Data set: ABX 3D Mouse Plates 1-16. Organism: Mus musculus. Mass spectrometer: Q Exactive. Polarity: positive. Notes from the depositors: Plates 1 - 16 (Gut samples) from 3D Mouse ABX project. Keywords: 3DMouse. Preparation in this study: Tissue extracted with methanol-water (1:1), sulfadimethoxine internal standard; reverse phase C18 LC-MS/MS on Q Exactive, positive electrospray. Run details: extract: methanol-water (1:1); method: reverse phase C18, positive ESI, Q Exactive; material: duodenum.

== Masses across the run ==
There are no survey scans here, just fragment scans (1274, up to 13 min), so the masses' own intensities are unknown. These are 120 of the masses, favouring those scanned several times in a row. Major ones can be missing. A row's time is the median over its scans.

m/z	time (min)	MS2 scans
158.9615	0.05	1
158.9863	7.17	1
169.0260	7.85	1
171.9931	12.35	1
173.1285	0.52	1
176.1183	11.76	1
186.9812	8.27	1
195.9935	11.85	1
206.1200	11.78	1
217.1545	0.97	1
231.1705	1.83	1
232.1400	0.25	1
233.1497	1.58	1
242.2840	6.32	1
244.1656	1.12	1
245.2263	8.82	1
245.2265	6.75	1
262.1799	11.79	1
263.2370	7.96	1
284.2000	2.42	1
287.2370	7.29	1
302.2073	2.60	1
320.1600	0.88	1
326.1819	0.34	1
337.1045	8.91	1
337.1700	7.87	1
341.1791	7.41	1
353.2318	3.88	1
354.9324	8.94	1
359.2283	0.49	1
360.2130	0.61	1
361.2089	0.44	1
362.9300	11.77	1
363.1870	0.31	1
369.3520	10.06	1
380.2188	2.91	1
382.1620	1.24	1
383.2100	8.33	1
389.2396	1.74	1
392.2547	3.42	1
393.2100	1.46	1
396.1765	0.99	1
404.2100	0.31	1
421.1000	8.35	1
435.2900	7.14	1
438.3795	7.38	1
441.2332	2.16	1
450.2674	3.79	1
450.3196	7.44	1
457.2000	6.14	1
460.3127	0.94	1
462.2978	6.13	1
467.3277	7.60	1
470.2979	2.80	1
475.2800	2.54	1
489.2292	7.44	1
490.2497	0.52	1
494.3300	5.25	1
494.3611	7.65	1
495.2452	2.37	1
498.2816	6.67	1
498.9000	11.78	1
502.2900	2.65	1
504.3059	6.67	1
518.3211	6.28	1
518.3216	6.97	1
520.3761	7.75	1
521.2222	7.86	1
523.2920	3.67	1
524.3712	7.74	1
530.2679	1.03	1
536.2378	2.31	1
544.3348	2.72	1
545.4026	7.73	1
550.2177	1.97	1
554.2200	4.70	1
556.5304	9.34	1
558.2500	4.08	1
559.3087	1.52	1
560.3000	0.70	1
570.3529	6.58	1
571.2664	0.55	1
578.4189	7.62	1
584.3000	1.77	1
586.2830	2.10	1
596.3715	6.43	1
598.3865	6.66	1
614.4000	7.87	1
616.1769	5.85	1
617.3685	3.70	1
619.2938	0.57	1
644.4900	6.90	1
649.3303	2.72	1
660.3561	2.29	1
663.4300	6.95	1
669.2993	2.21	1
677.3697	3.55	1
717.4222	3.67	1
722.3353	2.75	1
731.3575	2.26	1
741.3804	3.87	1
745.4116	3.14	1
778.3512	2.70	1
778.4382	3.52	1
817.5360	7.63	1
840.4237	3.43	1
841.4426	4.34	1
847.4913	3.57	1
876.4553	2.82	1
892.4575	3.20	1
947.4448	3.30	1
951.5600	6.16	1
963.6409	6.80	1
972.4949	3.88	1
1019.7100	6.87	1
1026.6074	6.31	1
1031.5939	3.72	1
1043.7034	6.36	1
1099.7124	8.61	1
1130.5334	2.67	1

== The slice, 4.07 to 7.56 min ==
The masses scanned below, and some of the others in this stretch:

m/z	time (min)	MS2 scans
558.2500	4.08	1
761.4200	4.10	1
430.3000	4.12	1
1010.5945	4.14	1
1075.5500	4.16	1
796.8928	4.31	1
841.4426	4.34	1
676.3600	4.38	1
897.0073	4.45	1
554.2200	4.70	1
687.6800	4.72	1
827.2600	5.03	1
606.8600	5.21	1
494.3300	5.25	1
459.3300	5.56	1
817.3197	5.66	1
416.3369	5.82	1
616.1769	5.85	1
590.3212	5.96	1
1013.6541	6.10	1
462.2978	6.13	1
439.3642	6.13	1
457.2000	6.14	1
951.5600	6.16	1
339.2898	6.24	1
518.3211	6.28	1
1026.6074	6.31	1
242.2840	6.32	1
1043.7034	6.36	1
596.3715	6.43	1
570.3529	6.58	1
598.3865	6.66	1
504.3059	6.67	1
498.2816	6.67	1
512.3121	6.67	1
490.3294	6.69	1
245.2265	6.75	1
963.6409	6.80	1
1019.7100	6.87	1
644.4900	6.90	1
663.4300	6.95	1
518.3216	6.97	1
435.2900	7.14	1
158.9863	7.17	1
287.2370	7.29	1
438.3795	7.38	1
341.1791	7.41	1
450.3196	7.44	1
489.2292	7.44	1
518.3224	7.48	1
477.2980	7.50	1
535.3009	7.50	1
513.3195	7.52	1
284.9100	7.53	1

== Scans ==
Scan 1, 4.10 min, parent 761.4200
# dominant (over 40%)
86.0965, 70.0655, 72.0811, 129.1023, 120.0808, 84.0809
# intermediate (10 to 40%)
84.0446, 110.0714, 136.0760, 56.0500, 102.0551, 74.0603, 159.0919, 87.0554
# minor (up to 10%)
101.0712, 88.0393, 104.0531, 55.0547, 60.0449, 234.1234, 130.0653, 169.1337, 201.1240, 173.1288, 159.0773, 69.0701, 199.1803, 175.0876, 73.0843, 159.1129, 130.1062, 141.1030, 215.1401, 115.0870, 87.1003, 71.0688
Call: By mass alone: 159.0919 C10H11N2+, 136.0760 C8H10NO+, 120.0808 C8H10N+, 110.0714 C5H8N3+, 102.0551 C4H8NO2+, 101.0712 C4H9N2O+, 88.0393 C3H6NO2+, 87.0554 C3H7N2O+, 86.0965 C5H12N+, 84.0809 C5H10N+, 84.0446 C4H6NO+, 74.0603 C3H8NO+, 72.0811 C4H10N+, 70.0655 C4H8N+, 56.0500 C3H6N+, 55.0547 C4H7+. Possible markers: 136.0760 (tyrosine immonium), 120.0808 (phenylalanine immonium), 110.0714 (histidine immonium). No formula scored well. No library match.

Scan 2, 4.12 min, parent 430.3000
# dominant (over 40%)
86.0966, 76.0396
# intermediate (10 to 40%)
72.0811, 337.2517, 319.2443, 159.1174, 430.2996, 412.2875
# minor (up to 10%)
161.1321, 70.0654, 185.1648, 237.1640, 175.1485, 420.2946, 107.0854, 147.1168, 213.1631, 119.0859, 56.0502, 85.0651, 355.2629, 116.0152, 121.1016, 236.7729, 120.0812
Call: By mass alone: 161.1321 C12H17+, 159.1174 C12H15+, 147.1168 C11H15+, 119.0859 C9H11+, 107.0854 C8H11+, 86.0966 C5H12N+, 85.0651 C5H9O+, 76.0396 C2H6NO2+, 72.0811 C4H10N+, 70.0654 C4H8N+, 56.0502 C3H6N+. Possible markers: 86.0966 (leucine or isoleucine immonium). Candidate ion formulas, none certain: C23H44NO4S+, score 0.17. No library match.

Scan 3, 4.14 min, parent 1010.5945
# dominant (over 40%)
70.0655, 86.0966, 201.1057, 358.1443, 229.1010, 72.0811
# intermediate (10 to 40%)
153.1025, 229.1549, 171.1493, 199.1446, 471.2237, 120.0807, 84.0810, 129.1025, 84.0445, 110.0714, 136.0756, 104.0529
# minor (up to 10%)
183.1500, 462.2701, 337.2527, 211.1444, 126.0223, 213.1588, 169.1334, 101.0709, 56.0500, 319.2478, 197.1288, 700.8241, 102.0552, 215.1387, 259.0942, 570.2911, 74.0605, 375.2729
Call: By mass alone: 171.1493 C9H19N2O+, 153.1025 C8H13N2O+, 136.0756 C8H10NO+, 120.0807 C8H10N+, 110.0714 C5H8N3+, 86.0966 C5H12N+, 84.0810 C5H10N+, 84.0445 C4H6NO+, 72.0811 C4H10N+, 70.0655 C4H8N+. Possible markers: 120.0807 (phenylalanine immonium), 86.0966 (leucine or isoleucine immonium), 84.0810 (lysine or pipecolate immonium). No formula scored well. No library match.

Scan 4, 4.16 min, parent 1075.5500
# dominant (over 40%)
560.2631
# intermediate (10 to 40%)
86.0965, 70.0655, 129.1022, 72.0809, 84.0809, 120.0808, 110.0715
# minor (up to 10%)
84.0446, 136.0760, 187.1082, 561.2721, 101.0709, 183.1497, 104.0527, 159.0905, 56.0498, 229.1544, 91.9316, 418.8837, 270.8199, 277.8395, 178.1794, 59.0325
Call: By mass alone: 136.0760 C8H10NO+, 120.0808 C8H10N+, 110.0715 C5H8N3+, 86.0965 C5H12N+, 84.0809 C5H10N+, 84.0446 C4H6NO+, 72.0809 C4H10N+, 70.0655 C4H8N+. Possible markers: 120.0808 (phenylalanine immonium), 86.0965 (leucine or isoleucine immonium), 84.0809 (lysine or pipecolate immonium). No formula scored well. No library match.

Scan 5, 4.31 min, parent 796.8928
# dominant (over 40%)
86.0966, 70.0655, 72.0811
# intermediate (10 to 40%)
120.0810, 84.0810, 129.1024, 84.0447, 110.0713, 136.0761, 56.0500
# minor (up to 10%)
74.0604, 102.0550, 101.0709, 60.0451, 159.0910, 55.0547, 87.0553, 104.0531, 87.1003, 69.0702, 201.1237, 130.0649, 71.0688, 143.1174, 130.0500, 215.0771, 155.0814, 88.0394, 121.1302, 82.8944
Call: By mass alone: 136.0761 C8H10NO+, 120.0810 C8H10N+, 110.0713 C5H8N3+, 102.0550 C4H8NO2+, 101.0709 C4H9N2O+, 86.0966 C5H12N+, 84.0810 C5H10N+, 84.0447 C4H6NO+, 74.0604 C3H8NO+, 72.0811 C4H10N+, 70.0655 C4H8N+, 60.0451 C2H6NO+, 56.0500 C3H6N+. Possible markers: 136.0761 (tyrosine immonium), 120.0810 (phenylalanine immonium), 110.0713 (histidine immonium). No formula scored well. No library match.

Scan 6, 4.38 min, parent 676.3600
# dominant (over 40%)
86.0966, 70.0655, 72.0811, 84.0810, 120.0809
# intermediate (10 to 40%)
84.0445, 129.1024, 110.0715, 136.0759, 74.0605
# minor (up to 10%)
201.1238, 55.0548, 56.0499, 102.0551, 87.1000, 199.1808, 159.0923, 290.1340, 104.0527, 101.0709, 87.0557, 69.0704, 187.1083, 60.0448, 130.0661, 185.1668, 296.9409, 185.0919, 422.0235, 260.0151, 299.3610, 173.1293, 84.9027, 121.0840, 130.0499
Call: By mass alone: 159.0923 C10H11N2+, 136.0759 C8H10NO+, 120.0809 C8H10N+, 110.0715 C5H8N3+, 102.0551 C4H8NO2+, 86.0966 C5H12N+, 84.0810 C5H10N+, 84.0445 C4H6NO+, 74.0605 C3H8NO+, 72.0811 C4H10N+, 70.0655 C4H8N+, 56.0499 C3H6N+, 55.0548 C4H7+. Possible markers: 120.0809 (phenylalanine immonium), 110.0715 (histidine immonium), 86.0966 (leucine or isoleucine immonium). No formula scored well. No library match.

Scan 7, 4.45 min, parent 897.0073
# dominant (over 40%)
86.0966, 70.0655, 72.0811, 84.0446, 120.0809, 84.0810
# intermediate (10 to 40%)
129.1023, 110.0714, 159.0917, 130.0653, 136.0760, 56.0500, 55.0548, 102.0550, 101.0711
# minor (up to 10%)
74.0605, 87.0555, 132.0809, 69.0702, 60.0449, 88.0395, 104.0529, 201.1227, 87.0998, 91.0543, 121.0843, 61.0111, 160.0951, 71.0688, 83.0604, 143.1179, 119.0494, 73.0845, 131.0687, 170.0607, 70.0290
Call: By mass alone: 159.0917 C10H11N2+, 136.0760 C8H10NO+, 132.0809 C9H10N+, 130.0653 C9H8N+, 120.0809 C8H10N+, 110.0714 C5H8N3+, 102.0550 C4H8NO2+, 101.0711 C4H9N2O+, 88.0395 C3H6NO2+, 87.0555 C3H7N2O+, 86.0966 C5H12N+, 84.0810 C5H10N+, 84.0446 C4H6NO+, 74.0605 C3H8NO+, 72.0811 C4H10N+, 70.0655 C4H8N+, 69.0702 C5H9+, 60.0449 C2H6NO+, 56.0500 C3H6N+, 55.0548 C4H7+. Possible markers: 159.0917 (tryptophan immonium), 136.0760 (tyrosine immonium), 130.0653 (indole methylene). No formula scored well. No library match.

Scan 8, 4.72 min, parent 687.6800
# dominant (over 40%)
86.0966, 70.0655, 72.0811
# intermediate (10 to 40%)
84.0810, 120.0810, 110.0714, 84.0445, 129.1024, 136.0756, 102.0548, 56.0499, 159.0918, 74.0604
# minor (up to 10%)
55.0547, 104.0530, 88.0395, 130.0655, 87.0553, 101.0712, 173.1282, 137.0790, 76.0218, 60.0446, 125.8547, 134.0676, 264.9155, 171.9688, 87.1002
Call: By mass alone: 159.0918 C10H11N2+, 136.0756 C8H10NO+, 120.0810 C8H10N+, 110.0714 C5H8N3+, 102.0548 C4H8NO2+, 88.0395 C3H6NO2+, 86.0966 C5H12N+, 84.0810 C5H10N+, 84.0445 C4H6NO+, 74.0604 C3H8NO+, 72.0811 C4H10N+, 70.0655 C4H8N+, 56.0499 C3H6N+, 55.0547 C4H7+. Possible markers: 136.0756 (tyrosine immonium), 120.0810 (phenylalanine immonium), 110.0714 (histidine immonium). No formula scored well. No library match.

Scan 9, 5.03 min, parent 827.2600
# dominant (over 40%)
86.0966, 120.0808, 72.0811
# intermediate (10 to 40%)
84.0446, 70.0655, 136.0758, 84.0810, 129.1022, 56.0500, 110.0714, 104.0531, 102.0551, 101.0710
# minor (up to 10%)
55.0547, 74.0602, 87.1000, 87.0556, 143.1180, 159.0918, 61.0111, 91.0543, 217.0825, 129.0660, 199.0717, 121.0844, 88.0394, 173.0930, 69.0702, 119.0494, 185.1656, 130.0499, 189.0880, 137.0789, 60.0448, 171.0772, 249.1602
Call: By mass alone: 143.1180 C7H15N2O+, 136.0758 C8H10NO+, 120.0808 C8H10N+, 110.0714 C5H8N3+, 102.0551 C4H8NO2+, 101.0710 C4H9N2O+, 87.0556 C3H7N2O+, 86.0966 C5H12N+, 84.0810 C5H10N+, 84.0446 C4H6NO+, 74.0602 C3H8NO+, 72.0811 C4H10N+, 70.0655 C4H8N+, 56.0500 C3H6N+, 55.0547 C4H7+. Possible markers: 136.0758 (tyrosine immonium), 120.0808 (phenylalanine immonium), 86.0966 (leucine or isoleucine immonium). No formula scored well. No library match.

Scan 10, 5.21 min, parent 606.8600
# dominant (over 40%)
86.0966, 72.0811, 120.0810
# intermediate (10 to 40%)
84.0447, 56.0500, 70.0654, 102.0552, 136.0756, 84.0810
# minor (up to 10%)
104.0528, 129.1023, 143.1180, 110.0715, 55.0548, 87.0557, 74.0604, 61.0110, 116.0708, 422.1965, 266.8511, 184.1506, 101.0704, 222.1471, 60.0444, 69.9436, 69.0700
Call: By mass alone: 143.1180 C7H15N2O+, 136.0756 C8H10NO+, 120.0810 C8H10N+, 110.0715 C5H8N3+, 102.0552 C4H8NO2+, 87.0557 C3H7N2O+, 86.0966 C5H12N+, 84.0810 C5H10N+, 84.0447 C4H6NO+, 74.0604 C3H8NO+, 72.0811 C4H10N+, 70.0654 C4H8N+, 56.0500 C3H6N+, 55.0548 C4H7+. Possible markers: 136.0756 (tyrosine immonium), 120.0810 (phenylalanine immonium), 86.0966 (leucine or isoleucine immonium). No formula scored well. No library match.

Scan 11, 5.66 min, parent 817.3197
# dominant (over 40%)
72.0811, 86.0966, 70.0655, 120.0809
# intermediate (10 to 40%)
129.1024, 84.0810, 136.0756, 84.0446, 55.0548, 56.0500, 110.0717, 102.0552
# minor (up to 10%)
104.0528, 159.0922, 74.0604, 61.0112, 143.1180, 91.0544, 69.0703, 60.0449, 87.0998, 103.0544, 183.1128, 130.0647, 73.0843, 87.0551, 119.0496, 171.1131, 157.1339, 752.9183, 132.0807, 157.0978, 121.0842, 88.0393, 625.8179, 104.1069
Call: By mass alone: 159.0922 C10H11N2+, 136.0756 C8H10NO+, 120.0809 C8H10N+, 102.0552 C4H8NO2+, 86.0966 C5H12N+, 84.0810 C5H10N+, 84.0446 C4H6NO+, 74.0604 C3H8NO+, 72.0811 C4H10N+, 70.0655 C4H8N+, 56.0500 C3H6N+, 55.0548 C4H7+. Possible markers: 136.0756 (tyrosine immonium), 120.0809 (phenylalanine immonium), 86.0966 (leucine or isoleucine immonium). No formula scored well. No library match.

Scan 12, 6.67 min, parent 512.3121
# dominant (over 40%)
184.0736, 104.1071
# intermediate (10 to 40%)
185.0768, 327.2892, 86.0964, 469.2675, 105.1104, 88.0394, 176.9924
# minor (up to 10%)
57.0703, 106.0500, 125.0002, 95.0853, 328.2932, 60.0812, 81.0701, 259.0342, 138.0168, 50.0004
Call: By mass alone: 104.1071 C5H14NO+, 88.0394 C3H6NO2+, 86.0964 C5H12N+, 57.0703 C4H9+. Possible markers: 104.1071 (choline). No formula scored well. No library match.

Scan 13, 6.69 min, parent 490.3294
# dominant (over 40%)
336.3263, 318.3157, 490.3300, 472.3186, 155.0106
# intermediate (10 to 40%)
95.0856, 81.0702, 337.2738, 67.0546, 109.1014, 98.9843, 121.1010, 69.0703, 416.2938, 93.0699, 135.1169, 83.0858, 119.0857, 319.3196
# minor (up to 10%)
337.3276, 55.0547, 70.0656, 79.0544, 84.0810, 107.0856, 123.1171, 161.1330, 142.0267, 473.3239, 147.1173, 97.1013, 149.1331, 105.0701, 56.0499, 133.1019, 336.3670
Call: Probably LPE O-20:3, C25H48NO6P, as [M+H]+. (p = 0.89).
Peak assignments:
  55.0547 C4H7+
  56.0499 C3H6N+
  67.0546 C5H7+
  69.0703 C5H9+
  70.0656 C4H8N+
  79.0544 C6H7+
  81.0702 C6H9+
  83.0858 C6H11+
  84.0810 C5H10N+
  93.0699 C7H9+
  95.0856 C7H11+
  97.1013 C7H13+
  98.9843 H4O4P+
  105.0701 C8H9+
  107.0856 C8H11+
  109.1014 C8H13+
  119.0857 C9H11+
  121.1010 C9H13+
  123.1171 C9H15+
  133.1019 C10H13+
  135.1169 C10H15+
  142.0267 C2H9NO4P+
  147.1173 C11H15+
  149.1331 C11H17+
  155.0106 C3H8O5P+
  161.1330 C12H17+
  318.3157 C22H40N+
  336.3263 C22H42NO+
  337.2738 C21H37O3+
  416.2938 C22H43NO4P+ (loss of C3H6O2)
  472.3186 C25H47NO5P+ (loss of H2O)
  490.3300 precursor

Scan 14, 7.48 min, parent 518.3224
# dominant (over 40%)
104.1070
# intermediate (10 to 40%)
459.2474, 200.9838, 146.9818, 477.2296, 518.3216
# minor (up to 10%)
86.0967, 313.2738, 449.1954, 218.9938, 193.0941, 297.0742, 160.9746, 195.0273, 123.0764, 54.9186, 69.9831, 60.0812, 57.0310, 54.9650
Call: Tentatively the lipid LPC 16:0 (C24H50NO7P, [M+Na]+). (p = 0.69).
Peak assignments:
  86.0967 C5H12N+
  104.1070 C5H14NO+
  146.9818 C2H5NaO4P+
  313.2738 C19H37O3+
  459.2474 C21H41NaO7P+ (loss of C3H9N)
  518.3216 precursor

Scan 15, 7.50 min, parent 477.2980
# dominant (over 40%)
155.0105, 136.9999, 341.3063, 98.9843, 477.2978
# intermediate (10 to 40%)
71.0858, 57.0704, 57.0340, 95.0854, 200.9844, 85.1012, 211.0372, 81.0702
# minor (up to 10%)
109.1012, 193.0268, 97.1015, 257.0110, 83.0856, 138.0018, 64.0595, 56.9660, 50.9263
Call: Ion formula probably C24H46O7P+. This ion alone may not settle the call. (p = 0.59).
Peak assignments:
  57.0340 C3H5O+
  57.0704 C4H9+
  71.0858 C5H11+
  81.0702 C6H9+
  83.0856 C6H11+
  85.1012 C6H13+
  95.0854 C7H11+
  97.1015 C7H13+
  98.9843 H4O4P+
  109.1012 C8H13+
  136.9999 C3H6O4P+
  155.0105 C3H8O5P+
  193.0268 C6H10O5P+
  211.0372 C6H12O6P+
  341.3063 C21H41O3+
  477.2978 precursor

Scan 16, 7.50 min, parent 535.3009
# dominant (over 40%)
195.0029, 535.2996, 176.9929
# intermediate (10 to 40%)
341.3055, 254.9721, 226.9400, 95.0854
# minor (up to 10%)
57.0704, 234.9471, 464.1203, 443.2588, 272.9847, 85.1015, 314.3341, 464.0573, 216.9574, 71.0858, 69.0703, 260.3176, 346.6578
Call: Probably LPG 18:0, C24H49O9P, as [M+Na]+. (p = 0.88).
Peak assignments:
  57.0704 C4H9+
  69.0703 C5H9+
  71.0858 C5H11+
  85.1015 C6H13+
  95.0854 C7H11+
  176.9929 C3H7NaO5P+
  195.0029 C3H9NaO6P+
  341.3055 C21H41O3+
  535.2996 precursor

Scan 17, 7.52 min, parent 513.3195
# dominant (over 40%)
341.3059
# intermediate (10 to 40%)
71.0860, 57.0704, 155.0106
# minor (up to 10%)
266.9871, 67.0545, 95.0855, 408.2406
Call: Elutes with scan 16, and together they fit one molecule, C24H49O9P, as [M+Na]+ there and [M+H]+ here. Tentatively the lipid LPG 18:0 (C24H49O9P, [M+H]+). (p = 0.69).
Peak assignments:
  57.0704 C4H9+
  67.0545 C5H7+
  71.0860 C5H11+
  95.0855 C7H11+
  155.0106 C3H8O5P+
  341.3059 C21H41O3+

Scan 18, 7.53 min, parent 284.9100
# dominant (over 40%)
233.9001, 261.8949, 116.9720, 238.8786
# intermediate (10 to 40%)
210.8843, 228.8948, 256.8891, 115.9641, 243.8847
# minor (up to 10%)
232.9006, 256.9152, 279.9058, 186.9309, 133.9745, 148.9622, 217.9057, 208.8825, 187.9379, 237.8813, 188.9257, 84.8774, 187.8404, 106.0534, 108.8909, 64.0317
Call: Reads as inorganic or metal-containing ion. (p = 0.80)

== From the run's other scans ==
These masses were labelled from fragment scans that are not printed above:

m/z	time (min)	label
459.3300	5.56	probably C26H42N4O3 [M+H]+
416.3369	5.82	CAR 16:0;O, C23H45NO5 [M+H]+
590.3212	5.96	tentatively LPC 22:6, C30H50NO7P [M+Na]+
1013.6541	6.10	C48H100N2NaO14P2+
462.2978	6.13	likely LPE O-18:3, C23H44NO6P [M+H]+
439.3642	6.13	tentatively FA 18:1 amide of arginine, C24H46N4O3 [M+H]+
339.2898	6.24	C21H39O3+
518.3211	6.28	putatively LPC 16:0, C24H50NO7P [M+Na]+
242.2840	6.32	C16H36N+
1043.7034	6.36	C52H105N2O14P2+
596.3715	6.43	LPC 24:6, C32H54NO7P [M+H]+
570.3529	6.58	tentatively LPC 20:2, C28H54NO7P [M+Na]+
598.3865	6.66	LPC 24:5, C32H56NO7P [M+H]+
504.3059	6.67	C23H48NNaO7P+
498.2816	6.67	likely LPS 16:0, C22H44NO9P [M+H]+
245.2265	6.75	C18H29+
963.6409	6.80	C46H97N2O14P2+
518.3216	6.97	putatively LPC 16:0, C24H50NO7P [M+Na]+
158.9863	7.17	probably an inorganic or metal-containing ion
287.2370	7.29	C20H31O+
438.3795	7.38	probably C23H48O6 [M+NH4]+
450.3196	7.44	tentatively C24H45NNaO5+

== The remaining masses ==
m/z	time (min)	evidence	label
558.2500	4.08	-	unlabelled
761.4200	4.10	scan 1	unlabelled
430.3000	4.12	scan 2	unlabelled
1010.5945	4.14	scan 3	unlabelled
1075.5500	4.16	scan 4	unlabelled
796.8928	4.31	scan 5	unlabelled
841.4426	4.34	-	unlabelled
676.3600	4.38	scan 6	unlabelled
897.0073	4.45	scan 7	unlabelled
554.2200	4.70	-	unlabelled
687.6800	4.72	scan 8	unlabelled
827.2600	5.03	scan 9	unlabelled
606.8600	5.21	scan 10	unlabelled
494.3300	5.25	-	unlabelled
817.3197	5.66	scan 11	unlabelled
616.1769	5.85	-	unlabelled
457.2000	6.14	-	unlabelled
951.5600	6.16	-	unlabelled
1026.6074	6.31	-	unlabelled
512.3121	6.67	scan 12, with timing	probably [M+Na]+ of the molecule that gives 490.3294 (likely LPE O-20:3)
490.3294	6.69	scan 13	likely LPE O-20:3, C25H48NO6P [M+H]+
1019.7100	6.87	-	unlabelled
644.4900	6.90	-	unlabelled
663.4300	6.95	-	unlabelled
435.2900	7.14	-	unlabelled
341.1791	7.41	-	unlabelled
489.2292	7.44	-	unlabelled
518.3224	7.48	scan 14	tentatively LPC 16:0, C24H50NO7P [M+Na]+
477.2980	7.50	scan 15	tentatively C24H46O7P+
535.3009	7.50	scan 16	likely LPG 18:0, C24H49O9P [M+Na]+
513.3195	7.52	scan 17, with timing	probably [M+H]+ of the molecule that gives 535.3009 (likely LPG 18:0)
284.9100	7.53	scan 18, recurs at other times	probably an inorganic or metal-containing ion (perhaps background, or a peak's tail)

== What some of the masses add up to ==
- At 6.69 min, 2 masses probably come from one molecule, likely LPE O-20:3 (C25H48NO6P): 490.3294 [M+H]+ and 512.3121 [M+Na]+.
- At 7.50 min, 2 masses probably come from one molecule, likely LPG 18:0 (C24H49O9P): 535.3009 [M+Na]+ and 513.3195 [M+H]+.